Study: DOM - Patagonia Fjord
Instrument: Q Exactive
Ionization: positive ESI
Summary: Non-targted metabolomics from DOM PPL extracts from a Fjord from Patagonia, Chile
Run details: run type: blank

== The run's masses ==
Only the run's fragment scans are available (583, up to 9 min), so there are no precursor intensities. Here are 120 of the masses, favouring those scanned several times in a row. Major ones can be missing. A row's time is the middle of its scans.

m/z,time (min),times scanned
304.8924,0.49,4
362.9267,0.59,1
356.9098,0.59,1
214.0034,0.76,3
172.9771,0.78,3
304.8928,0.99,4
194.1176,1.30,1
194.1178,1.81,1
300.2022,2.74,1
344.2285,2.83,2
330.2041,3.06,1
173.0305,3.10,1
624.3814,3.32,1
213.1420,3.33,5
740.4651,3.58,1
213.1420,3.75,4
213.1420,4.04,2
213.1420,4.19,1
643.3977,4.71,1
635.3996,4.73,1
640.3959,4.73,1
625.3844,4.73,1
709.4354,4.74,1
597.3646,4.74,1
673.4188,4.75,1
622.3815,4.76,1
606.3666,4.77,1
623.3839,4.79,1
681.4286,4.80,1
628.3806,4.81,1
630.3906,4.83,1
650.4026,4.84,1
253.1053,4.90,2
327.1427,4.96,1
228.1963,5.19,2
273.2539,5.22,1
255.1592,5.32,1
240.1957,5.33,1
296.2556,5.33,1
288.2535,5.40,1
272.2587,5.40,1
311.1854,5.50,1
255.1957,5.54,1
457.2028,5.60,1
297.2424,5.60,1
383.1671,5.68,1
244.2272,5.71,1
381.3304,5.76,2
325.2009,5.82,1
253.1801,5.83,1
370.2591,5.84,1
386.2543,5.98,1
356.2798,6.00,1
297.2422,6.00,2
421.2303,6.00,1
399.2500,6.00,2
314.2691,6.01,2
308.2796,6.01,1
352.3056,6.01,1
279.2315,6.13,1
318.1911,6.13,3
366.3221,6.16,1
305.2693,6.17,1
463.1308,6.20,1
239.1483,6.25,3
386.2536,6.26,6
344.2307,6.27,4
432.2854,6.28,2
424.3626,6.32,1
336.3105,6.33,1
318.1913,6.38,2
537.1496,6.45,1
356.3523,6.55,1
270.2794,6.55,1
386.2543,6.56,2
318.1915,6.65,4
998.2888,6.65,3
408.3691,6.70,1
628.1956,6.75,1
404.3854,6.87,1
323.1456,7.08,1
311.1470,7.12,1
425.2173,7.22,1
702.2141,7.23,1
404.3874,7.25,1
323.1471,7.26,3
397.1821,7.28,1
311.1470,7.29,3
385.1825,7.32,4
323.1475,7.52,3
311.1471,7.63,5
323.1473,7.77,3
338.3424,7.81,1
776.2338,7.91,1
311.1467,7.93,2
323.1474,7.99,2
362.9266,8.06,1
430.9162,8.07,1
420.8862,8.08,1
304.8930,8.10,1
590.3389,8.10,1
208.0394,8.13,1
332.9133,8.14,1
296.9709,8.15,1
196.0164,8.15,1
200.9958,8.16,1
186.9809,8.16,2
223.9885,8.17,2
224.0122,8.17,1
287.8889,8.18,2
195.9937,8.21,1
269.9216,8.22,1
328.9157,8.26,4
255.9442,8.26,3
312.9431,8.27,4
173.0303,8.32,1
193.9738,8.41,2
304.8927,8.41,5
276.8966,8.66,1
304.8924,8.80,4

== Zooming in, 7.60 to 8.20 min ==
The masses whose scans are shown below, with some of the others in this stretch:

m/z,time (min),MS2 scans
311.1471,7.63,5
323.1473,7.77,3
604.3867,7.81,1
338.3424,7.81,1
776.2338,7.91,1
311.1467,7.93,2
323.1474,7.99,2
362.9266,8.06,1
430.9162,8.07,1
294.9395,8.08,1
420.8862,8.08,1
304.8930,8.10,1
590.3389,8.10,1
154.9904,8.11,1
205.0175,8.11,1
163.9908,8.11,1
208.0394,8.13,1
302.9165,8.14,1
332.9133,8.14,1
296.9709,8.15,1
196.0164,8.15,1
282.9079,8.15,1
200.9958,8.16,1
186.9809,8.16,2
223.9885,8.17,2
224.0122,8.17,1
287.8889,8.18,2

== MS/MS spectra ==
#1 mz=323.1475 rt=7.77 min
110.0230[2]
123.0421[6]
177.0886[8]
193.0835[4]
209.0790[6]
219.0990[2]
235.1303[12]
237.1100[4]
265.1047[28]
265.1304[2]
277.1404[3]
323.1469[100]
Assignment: Ion C15H24NaO6+, likely [M+Na]+ of C15H24O6; structure open.
Peak formulas, by exact mass: 123.0421: C5H8NaO2+ | 177.0886: C9H14NaO2+ | 193.0835: C9H14NaO3+ | 209.0790: C9H14NaO4+ | 219.0990: C11H16NaO3+ | 235.1303: C12H20NaO3+ (C3H4O3 lost) | 237.1100: C11H18NaO4+ (C4H6O2 lost) | 265.1047: C12H18NaO5+ (C3H6O lost) | 277.1404: C14H22NaO4+ (CH2O2 lost) | 323.1469: C15H24NaO6+ precursor

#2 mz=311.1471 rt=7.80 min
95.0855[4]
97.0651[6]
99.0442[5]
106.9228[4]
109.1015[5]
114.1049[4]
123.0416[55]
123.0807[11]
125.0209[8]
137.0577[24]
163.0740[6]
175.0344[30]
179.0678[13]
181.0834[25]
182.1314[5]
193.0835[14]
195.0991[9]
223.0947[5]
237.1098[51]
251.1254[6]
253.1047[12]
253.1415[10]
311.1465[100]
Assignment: Ion C14H24NaO6+, likely [M+Na]+ of C14H24O6; structure open.
Peak formulas, by exact mass: 95.0855: C7H11+ | 97.0651: C6H9O+ | 99.0442: C5H7O2+ | 109.1015: C8H13+ | 123.0416: C5H8NaO2+ | 123.0807: C8H11O+ | 125.0209: C4H6NaO3+ | 137.0577: C6H10NaO2+ | 179.0678: C8H12NaO3+ | 181.0834: C8H14NaO3+ | 193.0835: C9H14NaO3+ | 195.0991: C9H16NaO3+ | 223.0947: C10H16NaO4+ (C4H8O2 lost) | 237.1098: C11H18NaO4+ (C3H6O2 lost) | 251.1254: C12H20NaO4+ (C2H4O2 lost) | 253.1047: C11H18NaO5+ (C3H6O lost) | 253.1415: C12H22NaO4+ (C2H2O2 lost) | 311.1465: C14H24NaO6+ precursor

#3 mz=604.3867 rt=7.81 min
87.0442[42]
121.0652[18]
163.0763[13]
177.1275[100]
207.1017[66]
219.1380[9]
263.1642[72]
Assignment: Likely Cc1cc(CCC(=O)OCCOCCOCCOC(=O)CCc2cc(C)c(O)c(C(C)(C)C)c2)cc(C(C)(C)C)c1O (C34H50O8, [M+NH4]+). Likely class: Benzene and substituted derivatives.
Candidates for C34H50O8 [M+NH4]+, with the chance of each: Cc1cc(CCC(=O)OCCOCCOCCOC(=O)CCc2cc(C)c(O)c(C(C)(C)C)c2)cc(C(C)(C)C)c1O 0.85 | not listed 0.15
Peak formulas, by exact mass: 87.0442: C4H7O2+ | 121.0652: C8H9O+ | 163.0763: C10H11O2+ | 177.1275: C12H17O+ | 207.1017: C12H15O3+ | 219.1380: C14H19O2+ | 263.1642: C16H23O3+

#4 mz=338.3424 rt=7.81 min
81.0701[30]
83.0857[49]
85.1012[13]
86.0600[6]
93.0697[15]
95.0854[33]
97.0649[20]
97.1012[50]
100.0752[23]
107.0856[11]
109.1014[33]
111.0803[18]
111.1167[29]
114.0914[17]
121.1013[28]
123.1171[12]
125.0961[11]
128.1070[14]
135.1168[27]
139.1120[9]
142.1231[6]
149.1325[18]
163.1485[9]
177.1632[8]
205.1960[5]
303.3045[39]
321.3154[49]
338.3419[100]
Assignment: Ion C22H44NO+, likely [M+H]+ of C22H43NO; structure open. Likely class: Fatty Acyls.
Peak formulas, by exact mass: 81.0701: C6H9+ | 83.0857: C6H11+ | 85.1012: C6H13+ | 86.0600: C4H8NO+ | 93.0697: C7H9+ | 95.0854: C7H11+ | 97.0649: C6H9O+ | 97.1012: C7H13+ | 100.0752: C5H10NO+ | 107.0856: C8H11+ | 109.1014: C8H13+ | 111.0803: C7H11O+ | 111.1167: C8H15+ | 114.0914: C6H12NO+ | 121.1013: C9H13+ | 123.1171: C9H15+ | 125.0961: C8H13O+ | 128.1070: C7H14NO+ | 135.1168: C10H15+ | 139.1120: C9H15O+ | 142.1231: C8H16NO+ | 149.1325: C11H17+ | 163.1485: C12H19+ | 177.1632: C13H21+ | 303.3045: C22H39+ (H2O + NH3 lost) | 321.3154: C22H41O+ (NH3 lost) | 338.3419: C22H44NO+ precursor

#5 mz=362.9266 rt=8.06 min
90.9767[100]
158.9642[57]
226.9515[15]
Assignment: Reads as salt cluster ion.

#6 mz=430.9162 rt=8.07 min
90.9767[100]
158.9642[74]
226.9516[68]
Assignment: Reads as salt cluster ion.

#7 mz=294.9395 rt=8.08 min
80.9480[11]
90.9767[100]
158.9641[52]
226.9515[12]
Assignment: Reads as salt cluster ion.

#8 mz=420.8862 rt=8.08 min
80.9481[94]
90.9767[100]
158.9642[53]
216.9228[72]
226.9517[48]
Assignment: Reads as inorganic or metal-containing ion.

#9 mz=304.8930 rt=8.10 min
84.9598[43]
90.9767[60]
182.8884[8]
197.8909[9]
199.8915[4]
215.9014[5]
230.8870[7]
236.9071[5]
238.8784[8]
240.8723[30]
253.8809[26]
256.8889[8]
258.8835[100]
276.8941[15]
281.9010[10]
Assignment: Reads as inorganic or metal-containing ion.

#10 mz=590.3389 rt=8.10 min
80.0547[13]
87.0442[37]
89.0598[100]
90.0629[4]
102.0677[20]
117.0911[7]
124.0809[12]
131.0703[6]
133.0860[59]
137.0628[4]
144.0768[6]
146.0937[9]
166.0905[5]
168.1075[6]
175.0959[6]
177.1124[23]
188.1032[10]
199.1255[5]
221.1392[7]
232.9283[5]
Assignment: No formula scored well. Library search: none.

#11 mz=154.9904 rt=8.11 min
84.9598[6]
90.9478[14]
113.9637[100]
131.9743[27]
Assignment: Reads as inorganic or metal-containing ion.

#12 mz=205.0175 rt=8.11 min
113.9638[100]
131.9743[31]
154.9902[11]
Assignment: Reads as inorganic or metal-containing ion.

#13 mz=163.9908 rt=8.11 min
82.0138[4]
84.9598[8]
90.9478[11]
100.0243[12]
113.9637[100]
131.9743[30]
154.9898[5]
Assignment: Reads as inorganic or metal-containing ion.

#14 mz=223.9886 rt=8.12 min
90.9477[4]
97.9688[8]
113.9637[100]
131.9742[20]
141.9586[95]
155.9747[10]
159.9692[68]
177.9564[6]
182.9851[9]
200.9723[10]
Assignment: Reads as inorganic or metal-containing ion.

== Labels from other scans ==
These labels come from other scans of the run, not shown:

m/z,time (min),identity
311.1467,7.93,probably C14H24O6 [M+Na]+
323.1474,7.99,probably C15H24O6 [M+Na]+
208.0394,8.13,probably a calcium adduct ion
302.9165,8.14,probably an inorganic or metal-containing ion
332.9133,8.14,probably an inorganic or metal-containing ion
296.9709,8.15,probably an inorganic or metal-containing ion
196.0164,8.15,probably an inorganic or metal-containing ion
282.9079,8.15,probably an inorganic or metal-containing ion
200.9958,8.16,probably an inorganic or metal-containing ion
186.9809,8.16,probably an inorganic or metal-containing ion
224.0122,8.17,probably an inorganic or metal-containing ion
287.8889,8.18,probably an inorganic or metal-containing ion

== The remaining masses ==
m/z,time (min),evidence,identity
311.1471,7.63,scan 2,probably C14H24O6 [M+Na]+
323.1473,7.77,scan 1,probably C15H24O6 [M+Na]+
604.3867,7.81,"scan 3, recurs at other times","likely Cc1cc(CCC(=O)OCCOCCOCCOC(=O)CCc2cc(C)c(O)c(C(C)(C)C)c2)cc(C(C)(C)C)c1O, C34H50O8 [M+NH4]+, usually a lab contaminant (perhaps background, or a peak's tail)"
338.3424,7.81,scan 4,probably C22H43NO [M+H]+
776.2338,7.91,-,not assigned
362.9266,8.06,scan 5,probably a salt cluster ion
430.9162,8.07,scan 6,probably a salt cluster ion
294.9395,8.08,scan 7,probably a salt cluster ion
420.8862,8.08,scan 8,probably an inorganic or metal-containing ion
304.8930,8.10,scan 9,probably an inorganic or metal-containing ion
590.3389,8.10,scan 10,not assigned
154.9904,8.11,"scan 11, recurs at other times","probably an inorganic or metal-containing ion (perhaps background, or a peak's tail)"
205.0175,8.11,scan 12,probably an inorganic or metal-containing ion
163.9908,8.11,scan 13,probably an inorganic or metal-containing ion
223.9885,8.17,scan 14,probably an inorganic or metal-containing ion